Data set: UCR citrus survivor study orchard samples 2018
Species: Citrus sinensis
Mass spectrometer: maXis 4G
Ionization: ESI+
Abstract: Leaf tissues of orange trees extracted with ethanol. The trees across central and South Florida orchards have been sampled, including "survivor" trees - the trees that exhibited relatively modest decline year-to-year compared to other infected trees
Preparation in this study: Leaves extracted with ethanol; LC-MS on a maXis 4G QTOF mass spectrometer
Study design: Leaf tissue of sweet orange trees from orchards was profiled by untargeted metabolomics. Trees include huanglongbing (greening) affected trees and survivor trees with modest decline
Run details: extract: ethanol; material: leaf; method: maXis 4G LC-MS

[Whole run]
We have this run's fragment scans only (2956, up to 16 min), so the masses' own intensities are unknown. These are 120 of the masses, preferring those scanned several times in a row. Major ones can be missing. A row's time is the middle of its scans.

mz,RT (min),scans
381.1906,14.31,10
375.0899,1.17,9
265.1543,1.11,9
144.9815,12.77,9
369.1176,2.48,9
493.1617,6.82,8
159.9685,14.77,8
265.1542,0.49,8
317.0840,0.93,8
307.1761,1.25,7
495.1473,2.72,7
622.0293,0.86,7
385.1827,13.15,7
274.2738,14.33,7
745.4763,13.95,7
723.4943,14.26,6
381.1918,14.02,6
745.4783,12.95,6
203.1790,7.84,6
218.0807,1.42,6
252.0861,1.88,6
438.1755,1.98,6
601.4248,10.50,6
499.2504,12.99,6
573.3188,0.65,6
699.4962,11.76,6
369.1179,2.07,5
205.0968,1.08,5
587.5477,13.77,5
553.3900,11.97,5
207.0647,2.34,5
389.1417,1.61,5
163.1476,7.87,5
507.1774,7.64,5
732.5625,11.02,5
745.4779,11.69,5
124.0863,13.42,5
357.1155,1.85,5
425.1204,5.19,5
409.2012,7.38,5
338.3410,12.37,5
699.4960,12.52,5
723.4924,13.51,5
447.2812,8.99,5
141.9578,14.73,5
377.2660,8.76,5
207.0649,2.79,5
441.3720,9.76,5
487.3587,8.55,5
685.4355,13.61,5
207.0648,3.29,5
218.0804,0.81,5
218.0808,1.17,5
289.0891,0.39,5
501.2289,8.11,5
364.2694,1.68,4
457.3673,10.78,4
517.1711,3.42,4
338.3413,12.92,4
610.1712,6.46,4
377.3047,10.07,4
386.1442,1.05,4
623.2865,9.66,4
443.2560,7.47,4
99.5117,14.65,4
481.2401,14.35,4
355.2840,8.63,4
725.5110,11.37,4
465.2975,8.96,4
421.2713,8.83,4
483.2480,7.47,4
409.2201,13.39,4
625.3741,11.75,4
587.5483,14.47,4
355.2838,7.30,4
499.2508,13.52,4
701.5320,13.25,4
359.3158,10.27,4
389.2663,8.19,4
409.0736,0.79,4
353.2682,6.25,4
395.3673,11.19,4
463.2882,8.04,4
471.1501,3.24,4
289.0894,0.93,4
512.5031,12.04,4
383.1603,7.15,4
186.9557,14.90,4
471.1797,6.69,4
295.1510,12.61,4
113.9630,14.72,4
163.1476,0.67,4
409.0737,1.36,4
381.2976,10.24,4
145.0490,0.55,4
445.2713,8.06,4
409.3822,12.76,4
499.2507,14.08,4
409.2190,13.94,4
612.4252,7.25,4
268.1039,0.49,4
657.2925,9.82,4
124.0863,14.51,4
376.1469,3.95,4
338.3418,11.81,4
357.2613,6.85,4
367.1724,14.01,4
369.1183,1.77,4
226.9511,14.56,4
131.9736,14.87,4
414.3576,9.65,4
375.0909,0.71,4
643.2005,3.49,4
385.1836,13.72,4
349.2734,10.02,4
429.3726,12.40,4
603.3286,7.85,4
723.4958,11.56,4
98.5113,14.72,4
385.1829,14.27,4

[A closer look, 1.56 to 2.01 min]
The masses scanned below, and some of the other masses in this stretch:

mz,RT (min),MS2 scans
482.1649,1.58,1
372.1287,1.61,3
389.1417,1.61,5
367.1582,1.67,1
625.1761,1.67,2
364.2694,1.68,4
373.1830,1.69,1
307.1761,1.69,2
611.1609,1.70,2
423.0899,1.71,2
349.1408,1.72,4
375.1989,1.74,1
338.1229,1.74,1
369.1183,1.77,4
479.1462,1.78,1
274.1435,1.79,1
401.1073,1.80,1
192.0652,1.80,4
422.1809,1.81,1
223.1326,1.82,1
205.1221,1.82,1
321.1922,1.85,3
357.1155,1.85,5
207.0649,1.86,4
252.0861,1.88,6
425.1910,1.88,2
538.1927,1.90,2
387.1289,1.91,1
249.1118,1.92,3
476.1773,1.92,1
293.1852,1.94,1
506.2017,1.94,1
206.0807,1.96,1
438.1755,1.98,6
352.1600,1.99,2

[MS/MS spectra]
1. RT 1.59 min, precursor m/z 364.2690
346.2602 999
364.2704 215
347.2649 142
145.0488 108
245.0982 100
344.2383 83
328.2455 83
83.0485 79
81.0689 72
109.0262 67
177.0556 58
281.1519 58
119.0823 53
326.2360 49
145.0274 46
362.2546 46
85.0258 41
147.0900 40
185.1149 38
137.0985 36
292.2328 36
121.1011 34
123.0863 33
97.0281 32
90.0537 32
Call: Tentative composition C18H38NO6+. A better scan would help confirm this.

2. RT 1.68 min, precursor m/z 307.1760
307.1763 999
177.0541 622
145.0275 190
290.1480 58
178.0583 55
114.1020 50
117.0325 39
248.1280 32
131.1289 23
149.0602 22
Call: C15H22N4O3, seen as [M+H]+. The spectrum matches Feruloyl agmatine, c1(O)ccc(C=CC(=O)NCCCCN=C(N)N)cc1OC (MSI level 2). Compound class: Cinnamic acids and derivatives.
Peak assignments:
- 307.1763 C15H23N4O3+ precursor
- 290.1480 C15H20N3O3+ (loss of NH3)
- 248.1280 C14H18NO3+ (piece *CCCCNC(=O)C=Cc1ccc(O)c(OC)c1)
- 177.0541 C10H9O3+ feruloyl acylium
- 149.0602 C9H9O2+ (piece *C=Cc1ccc(O)c(OC)c1)
- 145.0275 C9H5O2+
- 131.1289 C5H15N4+ (piece *NCCCCN=C(N)N)
- 117.0325 C8H5O+
- 114.1020 C5H12N3+ (piece *CCCCN=C(N)N)

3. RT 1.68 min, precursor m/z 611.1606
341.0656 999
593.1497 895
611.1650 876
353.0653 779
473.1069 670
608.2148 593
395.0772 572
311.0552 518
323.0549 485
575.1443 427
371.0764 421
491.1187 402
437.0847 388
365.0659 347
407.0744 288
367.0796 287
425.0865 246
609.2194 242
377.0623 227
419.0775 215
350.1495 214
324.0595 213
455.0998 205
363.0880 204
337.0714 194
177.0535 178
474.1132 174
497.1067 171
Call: Neutral losses: H2O to 593.1497. No confident formula. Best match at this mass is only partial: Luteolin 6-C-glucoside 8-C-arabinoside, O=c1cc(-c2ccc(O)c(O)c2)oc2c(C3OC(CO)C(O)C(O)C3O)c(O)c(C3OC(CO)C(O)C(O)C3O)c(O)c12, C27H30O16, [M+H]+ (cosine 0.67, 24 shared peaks).

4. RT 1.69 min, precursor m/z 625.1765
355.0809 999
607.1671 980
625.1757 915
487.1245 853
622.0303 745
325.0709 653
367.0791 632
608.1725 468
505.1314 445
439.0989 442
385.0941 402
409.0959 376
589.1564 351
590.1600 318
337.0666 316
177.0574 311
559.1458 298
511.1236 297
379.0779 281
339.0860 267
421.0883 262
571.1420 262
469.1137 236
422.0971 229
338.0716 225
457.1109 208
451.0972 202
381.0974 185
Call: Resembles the [M+H]+ spectrum of 5,7-dihydroxy-3-(4-hydroxyphenyl)-6,8-bis[3,4,5-trihydroxy-6-(hydroxymethyl)oxan-2-yl]chromen-4-one (O=c1c(-c2ccc(O)cc2)coc2c(C3OC(CO)C(O)C(O)C3O)c(O)c(C3OC(CO)C(O)C(O)C3O)c(O)c12, m/z 595.1657); the precursor differs by +CH2O. 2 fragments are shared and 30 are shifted. Ion C28H33O16+, neutral C28H32O16. The scaffold is a hypothesis.
Peak assignments:
- 625.1757 C28H33O16+ precursor
- 607.1671 C28H31O15+ (loss of H2O)
- 589.1564 C28H29O14+ (loss of 2 H2O)
- 571.1420 C28H27O13+ (loss of 3 H2O)
- 559.1458 C27H27O13+
- 511.1236 C26H23O11+
- 505.1314 C24H25O12+
- 487.1245 C24H23O11+
- 457.1109 C23H21O10+
- 409.0959 C15H21O13+
- 385.0941 C13H21O13+
- 381.0974 C21H17O7+
- 367.0791 C20H15O7+
- 355.0809 C19H15O7+
- 339.0860 C19H15O6+
- 325.0709 C18H13O6+

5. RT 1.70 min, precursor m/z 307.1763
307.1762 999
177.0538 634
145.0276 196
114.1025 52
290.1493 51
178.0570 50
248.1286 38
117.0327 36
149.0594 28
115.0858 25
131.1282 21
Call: Putatively Feruloyl agmatine (C15H22N4O3, [M+H]+): COc1cc(C=CC(=O)NCCCCN=C(N)N)ccc1O. Belongs to Phenylpropanoids and polyketides / Cinnamic acids and derivatives.
Peak assignments:
- 307.1762 C15H23N4O3+ precursor
- 290.1493 C15H20N3O3+ (loss of NH3)
- 248.1286 C14H18NO3+ (piece *CCCCNC(=O)C=Cc1ccc(O)c(OC)c1)
- 177.0538 C10H9O3+ feruloyl acylium
- 149.0594 C9H9O2+ (piece *C=Cc1ccc(O)c(OC)c1)
- 145.0276 C9H5O2+
- 131.1282 C5H15N4+ (piece *NCCCCN=C(N)N)
- 117.0327 C8H5O+
- 115.0858 C5H11N2O+
- 114.1025 C5H12N3+ (piece *CCCCN=C(N)N)

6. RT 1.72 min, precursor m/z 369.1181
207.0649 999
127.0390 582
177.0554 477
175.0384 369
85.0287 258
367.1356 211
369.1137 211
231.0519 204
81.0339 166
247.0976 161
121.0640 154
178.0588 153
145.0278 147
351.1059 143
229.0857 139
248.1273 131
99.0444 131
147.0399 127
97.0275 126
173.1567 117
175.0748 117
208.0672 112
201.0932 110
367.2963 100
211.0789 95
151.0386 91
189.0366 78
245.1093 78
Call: Composition C17H21O9+; not identified further. Estimated probability 0.99.
Peak assignments:
- 369.1137 C17H21O9+ precursor
- 351.1059 C17H19O8+ (loss of H2O)
- 229.0857 C14H13O3+
- 207.0649 C11H11O4+
- 175.0748 C11H11O2+
- 175.0384 C10H7O3+
- 151.0386 C8H7O3+
- 145.0278 C9H5O2+
- 127.0390 C6H7O3+
- 121.0640 C8H9O+
- 99.0444 C5H7O2+
- 97.0275 C5H5O2+
- 85.0287 C4H5O2+
- 81.0339 C5H5O+

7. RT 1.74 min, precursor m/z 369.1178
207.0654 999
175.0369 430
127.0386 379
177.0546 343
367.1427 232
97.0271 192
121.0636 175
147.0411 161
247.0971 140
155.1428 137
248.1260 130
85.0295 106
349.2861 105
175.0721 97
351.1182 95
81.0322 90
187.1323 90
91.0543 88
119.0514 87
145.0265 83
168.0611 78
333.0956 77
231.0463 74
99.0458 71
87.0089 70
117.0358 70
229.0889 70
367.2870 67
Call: Composition C17H21O9+; not identified further. Estimated probability 0.99.
Peak assignments:
- 333.0956 C17H17O7+ (loss of 2 H2O)
- 247.0971 C14H15O4+
- 207.0654 C11H11O4+
- 177.0546 C10H9O3+
- 127.0386 C6H7O3+
- 121.0636 C8H9O+
- 97.0271 C5H5O2+
- 91.0543 C7H7+

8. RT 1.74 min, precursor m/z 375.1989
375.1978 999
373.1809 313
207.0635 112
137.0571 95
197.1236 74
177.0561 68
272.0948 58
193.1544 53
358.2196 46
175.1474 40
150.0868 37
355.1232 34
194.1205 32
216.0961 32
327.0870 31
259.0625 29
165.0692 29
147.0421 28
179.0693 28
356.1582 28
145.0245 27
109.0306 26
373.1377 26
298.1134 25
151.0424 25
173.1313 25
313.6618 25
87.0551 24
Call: Tentative composition C16H32NaO8+. Another ion of the same compound would help confirm this.

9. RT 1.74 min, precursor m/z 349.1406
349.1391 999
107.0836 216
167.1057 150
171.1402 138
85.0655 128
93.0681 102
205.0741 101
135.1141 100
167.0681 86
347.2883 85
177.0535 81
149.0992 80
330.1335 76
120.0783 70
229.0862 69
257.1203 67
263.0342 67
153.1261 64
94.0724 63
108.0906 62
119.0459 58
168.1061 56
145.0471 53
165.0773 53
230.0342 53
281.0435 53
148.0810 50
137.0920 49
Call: Tentative composition C20H22NaO4+.

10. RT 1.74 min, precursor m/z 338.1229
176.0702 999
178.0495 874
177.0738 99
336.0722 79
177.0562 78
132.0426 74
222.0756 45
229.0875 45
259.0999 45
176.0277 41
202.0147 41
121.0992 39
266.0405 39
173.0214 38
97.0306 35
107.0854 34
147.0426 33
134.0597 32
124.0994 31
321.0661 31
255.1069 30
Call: Tentative composition C16H20NO7+. A better scan would help confirm this. Estimated probability 0.74.
Peak assignments:
- 222.0756 C11H12NO4+
- 178.0495 C9H8NO3+
- 176.0702 C10H10NO2+

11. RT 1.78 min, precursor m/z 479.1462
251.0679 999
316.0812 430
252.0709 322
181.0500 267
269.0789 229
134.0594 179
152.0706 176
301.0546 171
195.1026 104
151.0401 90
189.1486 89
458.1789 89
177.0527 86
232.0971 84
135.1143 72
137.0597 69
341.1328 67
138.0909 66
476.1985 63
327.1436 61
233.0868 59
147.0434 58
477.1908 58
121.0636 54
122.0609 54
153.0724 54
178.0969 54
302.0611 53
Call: Tentative composition C28H24NaO6+. Estimated probability 0.78.
Peak assignments:
- 181.0500 C9H9O4+
- 177.0527 C8H10NaO3+
- 147.0434 C9H7O2+
- 137.0597 C8H9O2+
- 121.0636 C8H9O+

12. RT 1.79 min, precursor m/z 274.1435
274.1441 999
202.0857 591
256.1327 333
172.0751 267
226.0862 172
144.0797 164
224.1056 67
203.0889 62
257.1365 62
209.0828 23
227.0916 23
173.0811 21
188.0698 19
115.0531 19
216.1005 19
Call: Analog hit: Ribalinine | Cn1c2c(c(=O)c3ccccc31)CC(O)C(C)(C)O2 | [M+H]+ | delta +14.0157 | +CH2. 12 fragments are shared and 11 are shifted. So [M+H]+ of C16H19NO3. The scaffold is a hypothesis.
Peak assignments:
- 274.1441 C16H20NO3+ precursor
- 256.1327 C16H18NO2+ (loss of H2O)
- 226.0862 C14H12NO2+
- 224.1056 C15H14NO+
- 216.1005 C13H14NO2+ (loss of C3H6O)
- 202.0857 C12H12NO2+ (loss of C4H8O)
- 188.0698 C11H10NO2+ (loss of C5H10O)
- 172.0751 C11H10NO+
- 144.0797 C10H10N+
- 115.0531 C9H7+

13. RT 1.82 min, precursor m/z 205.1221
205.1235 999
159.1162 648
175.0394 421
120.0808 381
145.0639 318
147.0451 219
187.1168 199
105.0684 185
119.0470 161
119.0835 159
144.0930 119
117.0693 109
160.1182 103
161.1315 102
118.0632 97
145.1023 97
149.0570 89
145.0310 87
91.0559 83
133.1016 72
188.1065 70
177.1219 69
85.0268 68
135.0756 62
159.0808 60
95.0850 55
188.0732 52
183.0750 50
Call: Neutral losses: CO2 to 161.1315, CH2O2 to 159.1162. Fragments with one fitting formula: 161.1315 C12H17+, 159.1162 C12H15+, 133.1016 C10H13+, 117.0693 C9H9+, 95.0850 C7H11+. No confident formula. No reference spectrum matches.

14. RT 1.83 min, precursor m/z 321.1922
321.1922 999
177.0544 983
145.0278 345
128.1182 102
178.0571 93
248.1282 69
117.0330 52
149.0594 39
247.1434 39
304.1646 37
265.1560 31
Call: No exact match. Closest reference: Feruloyl agmatine, COc1cc(C=CC(=O)NCCCCN=C(N)N)ccc1O ([M+H]+ 307.1765), shifted by +14.0157 (+CH2). 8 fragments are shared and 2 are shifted. Formula C16H24N4O3, [M+H]+. Probably one more CH2 (methylated form or homolog); the site is not known. The formula is firmer than the structure.
Peak assignments:
- 321.1922 C16H25N4O3+ precursor
- 304.1646 C16H22N3O3+ (loss of NH3)
- 248.1282 C14H18NO3+ (loss of C2H7N3)
- 247.1434 C14H19N2O2+ (loss of C2H6N2O)
- 177.0544 C10H9O3+
- 149.0594 C9H9O2+
- 145.0278 C9H5O2+
- 128.1182 C6H14N3+
- 117.0330 C8H5O+

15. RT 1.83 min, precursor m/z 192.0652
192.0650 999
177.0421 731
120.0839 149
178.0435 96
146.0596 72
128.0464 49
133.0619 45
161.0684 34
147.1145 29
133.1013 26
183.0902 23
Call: Likely formula C10H9NO3 ([M+H]+, ion C10H10NO3+). Estimated probability 0.89.
Ranked candidates for C10H9NO3 [M+H]+:
- 7-hydroxy-6-methoxy-1H-quinolin-2-one, COc1cc2ccc(O)nc2cc1O 0.08
- 4-hydroxy-8-methoxy-1H-quinolin-2-one, COc1cccc2c(O)cc(=O)[nH]c12 0.05
- not listed 0.87
Peak assignments:
- 192.0650 C10H10NO3+ precursor
- 177.0421 C9H7NO3+•
- 146.0596 C9H8NO+ (loss of CH2O2)

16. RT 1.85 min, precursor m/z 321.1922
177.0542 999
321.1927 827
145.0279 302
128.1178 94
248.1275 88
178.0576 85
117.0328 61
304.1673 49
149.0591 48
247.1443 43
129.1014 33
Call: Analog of Feruloyl agmatine (COc1cc(C=CC(=O)NCCCCN=C(N)N)ccc1O); mass difference +14.0157, +CH2. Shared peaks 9, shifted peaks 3. That gives C16H24N4O3 ([M+H]+). Suggests one more CH2 (methylated form or homolog). The link is tentative.
Peak assignments:
- 321.1927 C16H25N4O3+ precursor
- 248.1275 C14H18NO3+ (loss of C2H7N3)
- 247.1443 C14H19N2O2+ (loss of C2H6N2O)
- 177.0542 C10H9O3+
- 149.0591 C9H9O2+
- 145.0279 C9H5O2+
- 129.1014 C6H13N2O+
- 128.1178 C6H14N3+
- 117.0328 C8H5O+

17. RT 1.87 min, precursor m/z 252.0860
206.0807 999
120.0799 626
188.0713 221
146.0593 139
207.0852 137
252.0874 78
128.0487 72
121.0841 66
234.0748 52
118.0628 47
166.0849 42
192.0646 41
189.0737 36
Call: [M+H]+ of C12H13NO5, probably n-carboxyacetyl-d-phenylalanine, O=C(O)CC(=O)NC(Cc1ccccc1)C(=O)O. Estimated probability 0.74. Likely class: Carboxylic acids and derivatives.
Ranked candidates for C12H13NO5 [M+H]+:
- n-carboxyacetyl-d-phenylalanine, O=C(O)CC(=O)NC(Cc1ccccc1)C(=O)O 0.74
- not listed 0.26
Peak assignments:
- 252.0874 C12H14NO5+ precursor
- 234.0748 C12H12NO4+ (loss of H2O)
- 206.0807 C11H12NO3+ (loss of CH2O2)
- 192.0646 C10H10NO3+ (piece *C(=O)NC(Cc1ccccc1)C(=O)O)
- 166.0849 C9H12NO2+ (piece *NC(Cc1ccccc1)C(=O)O)
- 146.0593 C9H8NO+
- 128.0487 C9H6N+
- 120.0799 C8H10N+ phenylalanine immonium

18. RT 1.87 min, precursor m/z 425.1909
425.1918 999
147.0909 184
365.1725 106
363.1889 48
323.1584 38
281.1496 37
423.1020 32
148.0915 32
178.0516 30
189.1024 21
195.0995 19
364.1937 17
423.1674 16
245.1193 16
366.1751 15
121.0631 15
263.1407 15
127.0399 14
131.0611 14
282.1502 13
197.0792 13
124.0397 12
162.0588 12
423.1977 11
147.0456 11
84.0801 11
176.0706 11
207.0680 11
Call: Fragments with one fitting formula: 147.0909 C9H11N2+, 124.0397 C6H6NO2+, 84.0801 C5H10N+. No confident formula. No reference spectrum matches.

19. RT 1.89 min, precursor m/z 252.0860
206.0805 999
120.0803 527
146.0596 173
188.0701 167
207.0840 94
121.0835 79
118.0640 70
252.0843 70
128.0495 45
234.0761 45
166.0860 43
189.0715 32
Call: Composition C12H14NO5+; not identified further. Estimated probability 1.00. Likely class: Carboxylic acids and derivatives.
Peak assignments:
- 252.0843 C12H14NO5+ precursor
- 234.0761 C12H12NO4+ (loss of H2O)
- 206.0805 C11H12NO3+ (loss of CH2O2)
- 188.0701 C11H10NO2+ (loss of CH2O2 + H2O)
- 166.0860 C9H12NO2+ (loss of C3H2O3)
- 146.0596 C9H8NO+
- 128.0495 C9H6N+
- 120.0803 C8H10N+
- 118.0640 C8H8N+

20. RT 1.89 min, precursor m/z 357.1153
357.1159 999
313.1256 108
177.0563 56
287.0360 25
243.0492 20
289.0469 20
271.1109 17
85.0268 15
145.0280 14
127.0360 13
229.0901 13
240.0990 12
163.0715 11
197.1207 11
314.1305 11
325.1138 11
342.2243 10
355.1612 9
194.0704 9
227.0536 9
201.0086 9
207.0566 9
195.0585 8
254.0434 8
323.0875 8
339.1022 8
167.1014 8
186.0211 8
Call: Tentative composition C14H22NaO9+. Estimated probability 0.57.
Peak assignments:
- 357.1159 C14H22NaO9+ precursor
- 339.1022 C14H20NaO8+ (loss of H2O)
- 313.1256 C13H22NaO7+ (loss of CO2)
- 287.0360 C9H12NaO9+ (loss of C5H10)
- 243.0492 C10H11O7+
- 240.0990 C12H16O5+•
- 229.0901 C7H17O8+
- 227.0536 C10H11O6+
- 163.0715 C8H12NaO2+
- 145.0280 C9H5O2+
- 127.0360 C4H8NaO3+

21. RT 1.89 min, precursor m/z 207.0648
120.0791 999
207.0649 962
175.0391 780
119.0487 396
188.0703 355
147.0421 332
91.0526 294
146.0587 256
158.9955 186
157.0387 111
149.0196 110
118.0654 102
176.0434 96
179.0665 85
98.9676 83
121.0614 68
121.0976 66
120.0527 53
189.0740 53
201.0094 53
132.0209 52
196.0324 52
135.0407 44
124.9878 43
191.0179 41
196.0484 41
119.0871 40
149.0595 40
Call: Neutral losses: CH4O to 175.0391. No confident formula. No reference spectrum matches.

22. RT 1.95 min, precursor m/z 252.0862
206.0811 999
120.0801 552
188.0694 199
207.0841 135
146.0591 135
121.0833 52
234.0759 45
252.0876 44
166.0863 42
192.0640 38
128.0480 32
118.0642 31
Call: Composition C12H14NO5+; not identified further. Estimated probability 1.00. Likely class: Carboxylic acids and derivatives.
Peak assignments:
- 252.0876 C12H14NO5+ precursor
- 234.0759 C12H12NO4+ (loss of H2O)
- 206.0811 C11H12NO3+ (loss of CH2O2)
- 188.0694 C11H10NO2+ (loss of CH2O2 + H2O)
- 166.0863 C9H12NO2+ (loss of C3H2O3)
- 146.0591 C9H8NO+
- 120.0801 C8H10N+

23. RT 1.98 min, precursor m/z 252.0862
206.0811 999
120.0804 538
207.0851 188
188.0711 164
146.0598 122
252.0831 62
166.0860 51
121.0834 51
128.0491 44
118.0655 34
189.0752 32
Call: Composition C12H14NO5+; not identified further. Estimated probability 1.00. Likely class: Carboxylic acids and derivatives.
Peak assignments:
- 252.0831 C12H14NO5+ precursor
- 206.0811 C11H12NO3+ (loss of CH2O2)
- 188.0711 C11H10NO2+ (loss of CH2O2 + H2O)
- 166.0860 C9H12NO2+ (loss of C3H2O3)
- 146.0598 C9H8NO+
- 128.0491 C9H6N+
- 120.0804 C8H10N+

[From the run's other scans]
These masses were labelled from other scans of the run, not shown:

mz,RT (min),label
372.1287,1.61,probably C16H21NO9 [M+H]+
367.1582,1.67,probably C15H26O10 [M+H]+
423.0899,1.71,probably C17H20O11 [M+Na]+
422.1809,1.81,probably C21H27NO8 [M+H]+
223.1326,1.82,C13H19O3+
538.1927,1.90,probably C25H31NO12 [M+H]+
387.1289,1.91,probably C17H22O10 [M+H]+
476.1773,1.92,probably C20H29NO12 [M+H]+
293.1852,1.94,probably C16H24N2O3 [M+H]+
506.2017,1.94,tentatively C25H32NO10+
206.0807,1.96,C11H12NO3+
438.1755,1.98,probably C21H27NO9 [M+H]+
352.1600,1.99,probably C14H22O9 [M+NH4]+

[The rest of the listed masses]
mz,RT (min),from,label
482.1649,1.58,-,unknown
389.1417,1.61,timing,probably [M+Na]+ of the molecule that gives 367.1582 (C15H26O10)
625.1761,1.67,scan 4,probably C28H32O16 [M+H]+
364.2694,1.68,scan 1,tentatively C18H38NO6+
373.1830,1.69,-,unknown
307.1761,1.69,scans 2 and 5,"putatively Feruloyl agmatine, C15H22N4O3 [M+H]+"
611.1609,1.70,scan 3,unknown
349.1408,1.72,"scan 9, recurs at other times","tentatively C20H22NaO4+ (perhaps background, or a peak's tail)"
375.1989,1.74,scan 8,tentatively C16H32NaO8+
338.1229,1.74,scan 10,tentatively C16H20NO7+
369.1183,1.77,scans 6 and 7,C17H21O9+
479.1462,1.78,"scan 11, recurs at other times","tentatively C28H24NaO6+ (perhaps background, or a peak's tail)"
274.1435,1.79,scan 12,probably C16H19NO3 [M+H]+
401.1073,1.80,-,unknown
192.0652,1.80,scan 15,probably C10H9NO3 [M+H]+
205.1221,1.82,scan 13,unknown
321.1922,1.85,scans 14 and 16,probably C16H24N4O3 [M+H]+
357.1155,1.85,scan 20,tentatively C14H22NaO9+
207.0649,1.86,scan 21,unknown
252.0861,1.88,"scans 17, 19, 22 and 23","likely n-carboxyacetyl-d-phenylalanine, C12H13NO5 [M+H]+"
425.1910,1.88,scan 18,unknown
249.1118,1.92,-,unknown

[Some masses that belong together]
- At 1.67 min, 2 masses probably come from one molecule, C15H26O10: 367.1582 [M+H]+ and 389.1417 [M+Na]+.